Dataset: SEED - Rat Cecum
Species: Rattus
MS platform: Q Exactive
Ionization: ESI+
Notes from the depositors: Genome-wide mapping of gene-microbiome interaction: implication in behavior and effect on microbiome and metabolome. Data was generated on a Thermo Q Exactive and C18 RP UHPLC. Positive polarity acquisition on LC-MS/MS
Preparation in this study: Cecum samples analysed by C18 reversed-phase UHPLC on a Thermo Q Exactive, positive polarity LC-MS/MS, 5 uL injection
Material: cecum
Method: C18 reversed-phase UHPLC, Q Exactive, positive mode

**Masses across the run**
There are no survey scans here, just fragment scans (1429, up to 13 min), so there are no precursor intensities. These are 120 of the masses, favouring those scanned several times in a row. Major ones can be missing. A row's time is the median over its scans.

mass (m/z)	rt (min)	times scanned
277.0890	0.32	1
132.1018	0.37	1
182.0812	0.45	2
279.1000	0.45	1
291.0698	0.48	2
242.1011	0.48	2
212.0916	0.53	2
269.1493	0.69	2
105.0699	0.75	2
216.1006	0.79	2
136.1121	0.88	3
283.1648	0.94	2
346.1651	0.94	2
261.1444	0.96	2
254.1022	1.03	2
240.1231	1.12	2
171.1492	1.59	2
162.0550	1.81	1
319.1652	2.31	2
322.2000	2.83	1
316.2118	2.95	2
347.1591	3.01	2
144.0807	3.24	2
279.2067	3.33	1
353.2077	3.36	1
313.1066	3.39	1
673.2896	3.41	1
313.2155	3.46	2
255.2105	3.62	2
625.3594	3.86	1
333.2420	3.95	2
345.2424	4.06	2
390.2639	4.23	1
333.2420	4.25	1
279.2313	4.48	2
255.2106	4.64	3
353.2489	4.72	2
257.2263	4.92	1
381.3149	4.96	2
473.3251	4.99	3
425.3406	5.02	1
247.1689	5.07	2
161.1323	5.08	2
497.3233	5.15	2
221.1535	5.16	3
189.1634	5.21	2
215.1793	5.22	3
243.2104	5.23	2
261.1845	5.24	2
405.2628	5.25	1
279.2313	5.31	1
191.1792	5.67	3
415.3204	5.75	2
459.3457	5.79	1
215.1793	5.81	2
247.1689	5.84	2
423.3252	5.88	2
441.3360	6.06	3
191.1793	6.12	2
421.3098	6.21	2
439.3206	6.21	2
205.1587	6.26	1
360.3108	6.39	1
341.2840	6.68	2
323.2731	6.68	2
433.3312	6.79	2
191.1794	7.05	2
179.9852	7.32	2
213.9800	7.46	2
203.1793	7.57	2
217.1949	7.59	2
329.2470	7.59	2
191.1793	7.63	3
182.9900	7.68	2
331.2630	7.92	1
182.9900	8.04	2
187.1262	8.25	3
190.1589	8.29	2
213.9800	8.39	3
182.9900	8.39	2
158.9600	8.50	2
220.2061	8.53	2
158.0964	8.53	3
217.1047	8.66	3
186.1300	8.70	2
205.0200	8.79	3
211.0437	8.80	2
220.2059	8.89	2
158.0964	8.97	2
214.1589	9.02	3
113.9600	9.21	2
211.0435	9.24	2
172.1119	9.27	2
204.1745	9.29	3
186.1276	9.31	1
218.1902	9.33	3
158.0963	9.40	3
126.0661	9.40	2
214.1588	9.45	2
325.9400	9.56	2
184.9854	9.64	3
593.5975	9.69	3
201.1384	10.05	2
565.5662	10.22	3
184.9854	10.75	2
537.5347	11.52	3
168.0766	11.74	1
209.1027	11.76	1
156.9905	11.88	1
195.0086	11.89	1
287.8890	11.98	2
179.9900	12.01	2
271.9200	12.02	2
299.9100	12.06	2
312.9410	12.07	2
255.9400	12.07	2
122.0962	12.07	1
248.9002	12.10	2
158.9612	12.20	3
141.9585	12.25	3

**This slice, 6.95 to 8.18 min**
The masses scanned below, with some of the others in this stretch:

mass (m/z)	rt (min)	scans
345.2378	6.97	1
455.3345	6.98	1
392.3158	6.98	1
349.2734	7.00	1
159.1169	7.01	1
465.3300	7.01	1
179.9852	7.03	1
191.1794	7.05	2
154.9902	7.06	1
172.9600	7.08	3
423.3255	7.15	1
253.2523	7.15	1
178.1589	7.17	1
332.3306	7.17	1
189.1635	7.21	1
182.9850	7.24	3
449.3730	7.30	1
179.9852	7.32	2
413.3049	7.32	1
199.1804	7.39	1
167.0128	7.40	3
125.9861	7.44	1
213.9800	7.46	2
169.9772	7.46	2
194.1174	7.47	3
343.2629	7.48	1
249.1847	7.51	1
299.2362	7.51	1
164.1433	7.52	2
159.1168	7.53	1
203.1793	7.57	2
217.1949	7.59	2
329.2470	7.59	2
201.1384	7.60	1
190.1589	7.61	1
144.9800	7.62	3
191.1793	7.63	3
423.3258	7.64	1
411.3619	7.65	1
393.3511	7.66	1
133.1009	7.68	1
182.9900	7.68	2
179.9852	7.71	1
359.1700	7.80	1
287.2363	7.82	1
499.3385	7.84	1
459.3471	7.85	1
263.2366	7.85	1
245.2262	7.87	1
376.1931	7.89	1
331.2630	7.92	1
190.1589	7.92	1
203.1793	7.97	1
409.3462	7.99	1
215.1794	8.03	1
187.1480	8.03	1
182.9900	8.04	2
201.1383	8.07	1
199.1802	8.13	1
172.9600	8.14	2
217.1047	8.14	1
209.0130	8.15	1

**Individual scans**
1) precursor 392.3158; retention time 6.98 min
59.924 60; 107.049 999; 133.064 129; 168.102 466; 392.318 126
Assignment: Ion C24H42NO3+, likely [M+H]+ of C24H41NO3; structure open. Class: Benzene and substituted derivatives.
Peak assignments:
- 107.049 C7H7O+
- 133.064 C9H9O+
- 168.102 C9H14NO2+
- 392.318 precursor
Ranked candidates for C24H41NO3 [M+H]+:
- CCCCCCCCCCCCCCC(=O)NC(CO)Cc1ccc(O)cc1 (in silico) (0.16)
- not listed (0.84)

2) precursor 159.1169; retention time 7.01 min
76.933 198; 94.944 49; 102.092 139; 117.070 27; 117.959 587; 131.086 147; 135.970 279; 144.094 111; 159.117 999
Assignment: The ion is C12H15+. Possibly formed in the source.

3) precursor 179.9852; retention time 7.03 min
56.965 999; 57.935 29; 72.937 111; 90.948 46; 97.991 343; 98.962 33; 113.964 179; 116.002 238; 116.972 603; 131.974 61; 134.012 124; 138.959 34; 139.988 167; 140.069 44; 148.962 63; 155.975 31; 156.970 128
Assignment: Reads as inorganic or metal-containing ion.

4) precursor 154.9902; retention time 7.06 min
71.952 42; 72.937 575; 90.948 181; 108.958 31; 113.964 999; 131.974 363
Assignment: Reads as inorganic or metal-containing ion.

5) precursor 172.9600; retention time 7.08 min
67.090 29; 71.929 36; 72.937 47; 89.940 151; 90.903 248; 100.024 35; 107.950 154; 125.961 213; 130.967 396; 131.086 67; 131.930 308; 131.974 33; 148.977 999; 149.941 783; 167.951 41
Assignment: Reads as inorganic or metal-containing ion.

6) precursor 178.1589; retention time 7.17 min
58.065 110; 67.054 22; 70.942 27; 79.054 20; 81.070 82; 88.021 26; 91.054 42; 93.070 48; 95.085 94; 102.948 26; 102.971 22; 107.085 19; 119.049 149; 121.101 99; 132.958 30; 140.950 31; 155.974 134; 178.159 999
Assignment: The ion is C12H20N+.
Peak assignments:
- 58.065 C3H8N+
- 67.054 C5H7+
- 79.054 C6H7+
- 81.070 C6H9+
- 91.054 C7H7+
- 93.070 C7H9+
- 95.085 C7H11+
- 107.085 C8H11+
- 121.101 C9H13+
- 178.159 precursor

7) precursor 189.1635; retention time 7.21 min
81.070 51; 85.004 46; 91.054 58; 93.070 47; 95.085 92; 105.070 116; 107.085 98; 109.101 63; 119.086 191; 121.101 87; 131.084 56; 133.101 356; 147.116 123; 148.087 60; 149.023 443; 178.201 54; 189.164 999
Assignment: The ion is C14H21+.
Peak assignments:
- 81.070 C6H9+
- 91.054 C7H7+
- 93.070 C7H9+
- 95.085 C7H11+
- 105.070 C8H9+
- 107.085 C8H11+
- 109.101 C8H13+
- 119.086 C9H11+
- 121.101 C9H13+
- 133.101 C10H13+
- 147.116 C11H15+
- 189.164 precursor
Ranked candidates for C14H22O [M+H-H2O]+:
- C=C(C)C1CCC2(C)CCC(O)C=C2C1 (0.09)
- CC1(O)CCC2C=CCC3C(C21)C3(C)C (in silico) (0.03)
- CC1=CC2(C=CC(C)O2)C(C(C)C)CC1 (0.03)
- not listed (0.85)

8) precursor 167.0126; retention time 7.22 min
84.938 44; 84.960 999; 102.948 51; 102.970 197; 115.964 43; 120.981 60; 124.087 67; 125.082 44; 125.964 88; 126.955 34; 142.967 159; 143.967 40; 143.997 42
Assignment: Reads as inorganic or metal-containing ion.

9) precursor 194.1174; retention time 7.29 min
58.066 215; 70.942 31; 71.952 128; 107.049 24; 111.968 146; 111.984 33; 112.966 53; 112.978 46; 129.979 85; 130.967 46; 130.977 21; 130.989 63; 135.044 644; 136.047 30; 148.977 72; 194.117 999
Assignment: Ion C11H16NO2+, likely [M]+ of C11H16NO2; structure open.
Peak assignments:
- 58.066 C3H8N+
- 135.044 C8H7O2+
- 194.117 precursor
Ranked candidates for C11H16NO2 [M]+:
- (4-carboxyphenyl)methyl-trimethylazanium, C[N+](C)(C)Cc1ccc(C(=O)O)cc1 (0.53)
- not listed (0.47)

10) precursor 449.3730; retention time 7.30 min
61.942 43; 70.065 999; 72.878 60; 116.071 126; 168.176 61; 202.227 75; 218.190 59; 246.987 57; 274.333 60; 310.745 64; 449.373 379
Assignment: Tentative composition C27H49N2O3+.
Peak assignments:
- 70.065 C4H8N+
- 116.071 C5H10NO2+
- 218.190 C15H24N+
- 449.373 precursor

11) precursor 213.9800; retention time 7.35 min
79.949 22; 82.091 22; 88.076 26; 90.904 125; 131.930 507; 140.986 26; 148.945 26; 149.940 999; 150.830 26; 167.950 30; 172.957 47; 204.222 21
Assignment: Reads as inorganic or metal-containing ion.

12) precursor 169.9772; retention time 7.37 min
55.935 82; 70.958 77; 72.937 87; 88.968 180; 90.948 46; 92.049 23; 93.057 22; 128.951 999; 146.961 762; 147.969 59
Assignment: Reads as inorganic or metal-containing ion.

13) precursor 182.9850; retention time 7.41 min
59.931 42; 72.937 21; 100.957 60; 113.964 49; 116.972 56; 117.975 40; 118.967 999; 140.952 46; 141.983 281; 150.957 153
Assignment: Reads as inorganic or metal-containing ion.

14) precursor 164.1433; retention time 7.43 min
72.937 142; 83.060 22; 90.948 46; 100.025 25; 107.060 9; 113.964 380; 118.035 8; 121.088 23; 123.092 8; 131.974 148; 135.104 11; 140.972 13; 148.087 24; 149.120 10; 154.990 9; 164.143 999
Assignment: Reads as inorganic or metal-containing ion.

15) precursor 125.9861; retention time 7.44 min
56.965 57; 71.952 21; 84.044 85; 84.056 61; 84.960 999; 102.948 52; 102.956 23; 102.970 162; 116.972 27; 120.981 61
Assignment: Probably not a sample metabolite as such: calcium adduct ion, CaC3H4NO2+.

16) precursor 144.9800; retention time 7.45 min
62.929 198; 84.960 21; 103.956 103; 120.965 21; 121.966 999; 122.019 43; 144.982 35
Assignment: Reads as inorganic or metal-containing ion.

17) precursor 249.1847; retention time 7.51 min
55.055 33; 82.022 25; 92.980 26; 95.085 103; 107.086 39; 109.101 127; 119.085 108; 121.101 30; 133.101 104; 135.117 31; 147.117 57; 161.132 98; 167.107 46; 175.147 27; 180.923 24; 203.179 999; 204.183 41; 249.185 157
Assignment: Ion C16H25O2+, likely [M+H]+ of C16H24O2; structure open.
Peak assignments:
- 95.085 C7H11+
- 109.101 C8H13+
- 119.085 C9H11+
- 133.101 C10H13+
- 147.117 C11H15+
- 161.132 C12H17+
- 167.107 C10H15O2+
- 203.179 C15H23+
- 249.185 precursor
Ranked candidates for C16H24O2 [M+H]+:
- CC1(C)CCCC2(C)C3CCOC(=O)C3=CCC12 (0.06)
- CC1=CCC2C(C)(C)CCCC23C(=O)OCCC13 (0.04)
- CC(C)C1CCC2(C)C(C)CC=C3C(=O)OC1C32 (0.03)
- not listed (0.87)

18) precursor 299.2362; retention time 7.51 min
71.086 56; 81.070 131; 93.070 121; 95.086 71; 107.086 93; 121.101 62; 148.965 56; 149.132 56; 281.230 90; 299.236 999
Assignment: The ion is C21H31O+. Class: Steroids and steroid derivatives.
Peak assignments:
- 71.086 C5H11+
- 81.070 C6H9+
- 93.070 C7H9+
- 95.086 C7H11+
- 107.086 C8H11+
- 121.101 C9H13+
- 149.132 C11H17+
- 299.236 precursor
Ranked candidates for C21H30O [M+H]+:
- CC(=O)C1=CCC2C3CCC4=CCCCC4(C)C3CCC12C (0.10)
- C=CC1(O)CCC2C3CC=C4C=CCCC4(C)C3CCC21C (0.10)
- C=C1C=C2CCC3C(CCC4(C)C(C=O)CCC34)C2(C)CC1 (0.05)
- CC=C1C(=O)CC2C3CCC4=CCCCC4(C)C3CCC12C (0.05)
- not listed (0.70)

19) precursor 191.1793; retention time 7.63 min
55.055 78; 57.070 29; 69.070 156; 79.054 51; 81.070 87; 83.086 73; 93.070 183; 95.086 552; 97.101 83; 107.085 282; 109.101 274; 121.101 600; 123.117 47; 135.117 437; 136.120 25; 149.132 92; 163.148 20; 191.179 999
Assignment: The ion is C14H23+.
Peak assignments:
- 55.055 C4H7+
- 57.070 C4H9+
- 69.070 C5H9+
- 79.054 C6H7+
- 81.070 C6H9+
- 83.086 C6H11+
- 93.070 C7H9+
- 95.086 C7H11+
- 97.101 C7H13+
- 107.085 C8H11+
- 109.101 C8H13+
- 121.101 C9H13+
- 123.117 C9H15+
- 135.117 C10H15+
- 149.132 C11H17+
- 191.179 precursor

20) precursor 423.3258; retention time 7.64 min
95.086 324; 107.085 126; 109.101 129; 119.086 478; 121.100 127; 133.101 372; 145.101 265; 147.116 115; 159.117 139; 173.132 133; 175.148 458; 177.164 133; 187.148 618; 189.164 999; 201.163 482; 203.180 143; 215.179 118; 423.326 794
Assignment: The ion is C29H43O2+. Class: Prenol lipids.
Peak assignments:
- 95.086 C7H11+
- 107.085 C8H11+
- 109.101 C8H13+
- 119.086 C9H11+
- 121.100 C9H13+
- 133.101 C10H13+
- 145.101 C11H13+
- 147.116 C11H15+
- 159.117 C12H15+
- 173.132 C13H17+
- 175.148 C13H19+
- 177.164 C13H21+
- 187.148 C14H19+
- 189.164 C14H21+
- 201.163 C15H21+
- 203.180 C15H23+
- 215.179 C16H23+
- 423.326 precursor

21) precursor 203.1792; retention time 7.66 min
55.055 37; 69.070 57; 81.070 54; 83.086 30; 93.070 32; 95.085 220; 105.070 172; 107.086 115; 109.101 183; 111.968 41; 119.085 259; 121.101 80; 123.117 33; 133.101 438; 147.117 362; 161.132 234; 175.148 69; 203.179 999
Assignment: The ion is C15H23+.
Peak assignments:
- 55.055 C4H7+
- 69.070 C5H9+
- 81.070 C6H9+
- 83.086 C6H11+
- 93.070 C7H9+
- 95.085 C7H11+
- 105.070 C8H9+
- 107.086 C8H11+
- 109.101 C8H13+
- 119.085 C9H11+
- 121.101 C9H13+
- 123.117 C9H15+
- 133.101 C10H13+
- 147.117 C11H15+
- 161.132 C12H17+
- 175.148 C13H19+
- 203.179 precursor

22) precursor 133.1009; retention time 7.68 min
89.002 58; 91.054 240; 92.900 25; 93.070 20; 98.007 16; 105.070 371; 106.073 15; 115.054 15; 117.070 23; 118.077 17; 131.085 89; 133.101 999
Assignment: The ion is C10H13+.
Peak assignments:
- 91.054 C7H7+
- 93.070 C7H9+
- 105.070 C8H9+
- 117.070 C9H9+
- 133.101 precursor

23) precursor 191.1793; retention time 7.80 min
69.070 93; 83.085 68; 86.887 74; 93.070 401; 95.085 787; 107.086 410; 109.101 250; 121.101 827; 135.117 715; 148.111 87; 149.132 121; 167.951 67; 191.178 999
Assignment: The ion is C14H23+.
Peak assignments:
- 69.070 C5H9+
- 83.085 C6H11+
- 93.070 C7H9+
- 95.085 C7H11+
- 107.086 C8H11+
- 109.101 C8H13+
- 121.101 C9H13+
- 135.117 C10H15+
- 149.132 C11H17+
- 191.178 precursor

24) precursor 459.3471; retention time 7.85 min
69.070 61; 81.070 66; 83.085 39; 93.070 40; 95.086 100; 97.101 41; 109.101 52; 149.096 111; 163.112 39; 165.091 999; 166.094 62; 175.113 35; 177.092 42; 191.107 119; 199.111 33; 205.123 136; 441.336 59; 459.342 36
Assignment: The ion is C29H47O4+. Class: Prenol lipids.
Peak assignments:
- 69.070 C5H9+
- 81.070 C6H9+
- 93.070 C7H9+
- 95.086 C7H11+
- 97.101 C7H13+
- 109.101 C8H13+
- 149.096 C10H13O+
- 165.091 C10H13O2+
- 177.092 C11H13O2+
- 191.107 C12H15O2+
- 205.123 C13H17O2+
- 441.336 C29H45O3+
- 459.342 precursor

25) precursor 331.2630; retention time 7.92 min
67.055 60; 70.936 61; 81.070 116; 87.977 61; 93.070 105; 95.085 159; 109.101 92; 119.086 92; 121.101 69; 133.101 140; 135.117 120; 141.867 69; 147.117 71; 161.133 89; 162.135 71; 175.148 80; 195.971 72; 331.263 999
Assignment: The ion is C22H35O2+.
Peak assignments:
- 67.055 C5H7+
- 81.070 C6H9+
- 93.070 C7H9+
- 95.085 C7H11+
- 109.101 C8H13+
- 119.086 C9H11+
- 121.101 C9H13+
- 133.101 C10H13+
- 135.117 C10H15+
- 147.117 C11H15+
- 175.148 C13H19+
- 331.263 precursor

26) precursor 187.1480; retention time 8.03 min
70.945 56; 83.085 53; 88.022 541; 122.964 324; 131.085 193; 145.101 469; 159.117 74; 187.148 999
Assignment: The ion is C14H19+.

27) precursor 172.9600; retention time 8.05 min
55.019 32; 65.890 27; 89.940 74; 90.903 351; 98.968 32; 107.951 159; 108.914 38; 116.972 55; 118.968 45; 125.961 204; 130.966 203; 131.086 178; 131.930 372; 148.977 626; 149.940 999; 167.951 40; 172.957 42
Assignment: Reads as inorganic or metal-containing ion.

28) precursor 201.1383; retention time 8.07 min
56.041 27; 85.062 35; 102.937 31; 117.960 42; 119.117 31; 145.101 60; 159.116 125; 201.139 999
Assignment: Ion C13H17N2+, likely [M+H]+ of C13H16N2; structure open. A better scan would help confirm this.
Peak assignments:
- 145.101 C11H13+
- 159.116 C12H15+
- 201.139 precursor
Ranked candidates for C13H16N2 [M+H]+:
- tetrahydrozoline, c1ccc2c(c1)CCCC2C1=NCCN1 (0.09)
- Pethidine intermediate A, CN1CCC(C#N)(c2ccccc2)CC1 (0.03)
- not listed (0.88)

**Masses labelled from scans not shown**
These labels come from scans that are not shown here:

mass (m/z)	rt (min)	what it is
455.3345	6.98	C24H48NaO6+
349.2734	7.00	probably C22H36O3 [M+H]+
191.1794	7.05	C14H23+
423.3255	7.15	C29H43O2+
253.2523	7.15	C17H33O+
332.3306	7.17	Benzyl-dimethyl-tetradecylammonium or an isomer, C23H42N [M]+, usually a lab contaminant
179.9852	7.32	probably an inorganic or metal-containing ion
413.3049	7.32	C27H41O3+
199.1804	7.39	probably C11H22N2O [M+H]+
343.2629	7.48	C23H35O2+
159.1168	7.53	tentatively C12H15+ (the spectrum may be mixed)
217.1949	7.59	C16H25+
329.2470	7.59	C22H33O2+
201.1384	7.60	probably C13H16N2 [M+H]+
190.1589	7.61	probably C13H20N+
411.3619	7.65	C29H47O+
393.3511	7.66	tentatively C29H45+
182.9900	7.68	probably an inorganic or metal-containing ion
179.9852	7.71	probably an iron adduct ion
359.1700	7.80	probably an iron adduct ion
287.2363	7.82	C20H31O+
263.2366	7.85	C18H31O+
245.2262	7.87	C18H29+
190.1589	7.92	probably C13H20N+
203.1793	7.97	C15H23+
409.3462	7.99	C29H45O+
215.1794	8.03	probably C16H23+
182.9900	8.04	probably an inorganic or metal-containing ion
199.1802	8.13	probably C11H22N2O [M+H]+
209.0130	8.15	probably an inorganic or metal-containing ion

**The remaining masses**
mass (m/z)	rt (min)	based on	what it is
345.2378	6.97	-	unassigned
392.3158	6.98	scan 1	probably C24H41NO3 [M+H]+
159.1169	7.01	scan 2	probably C12H15+
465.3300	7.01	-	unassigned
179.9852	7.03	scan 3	probably an inorganic or metal-containing ion
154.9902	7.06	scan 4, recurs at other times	probably an inorganic or metal-containing ion (perhaps background, or a peak's tail)
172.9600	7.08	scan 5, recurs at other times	probably an inorganic or metal-containing ion (perhaps background, or a peak's tail)
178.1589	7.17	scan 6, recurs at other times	C12H20N+ (perhaps background, or a peak's tail)
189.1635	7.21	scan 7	C14H21+
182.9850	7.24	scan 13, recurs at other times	probably an inorganic or metal-containing ion (perhaps background, or a peak's tail)
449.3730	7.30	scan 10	tentatively C27H49N2O3+
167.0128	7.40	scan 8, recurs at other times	probably an inorganic or metal-containing ion (perhaps background, or a peak's tail)
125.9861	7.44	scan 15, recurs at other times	probably a calcium adduct ion (perhaps background, or a peak's tail)
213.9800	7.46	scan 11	probably an inorganic or metal-containing ion
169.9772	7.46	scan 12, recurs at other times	probably an inorganic or metal-containing ion (perhaps background, or a peak's tail)
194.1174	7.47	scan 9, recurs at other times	probably C11H16NO2 [M]+ (perhaps background, or a peak's tail)
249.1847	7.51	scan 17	probably C16H24O2 [M+H]+
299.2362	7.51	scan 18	C21H31O+
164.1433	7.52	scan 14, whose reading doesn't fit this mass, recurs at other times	unassigned (perhaps background, or a peak's tail)
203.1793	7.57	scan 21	C15H23+
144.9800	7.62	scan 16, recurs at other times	probably an inorganic or metal-containing ion (perhaps background, or a peak's tail)
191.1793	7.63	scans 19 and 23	C14H23+
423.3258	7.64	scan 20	C29H43O2+
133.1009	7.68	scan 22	C10H13+
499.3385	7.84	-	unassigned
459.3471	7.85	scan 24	C29H47O4+
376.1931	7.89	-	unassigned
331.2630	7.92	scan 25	C22H35O2+
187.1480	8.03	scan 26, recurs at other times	probably C14H19+ (perhaps background, or a peak's tail)
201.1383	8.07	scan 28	probably C13H16N2 [M+H]+
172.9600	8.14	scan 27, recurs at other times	probably an inorganic or metal-containing ion (perhaps background, or a peak's tail)
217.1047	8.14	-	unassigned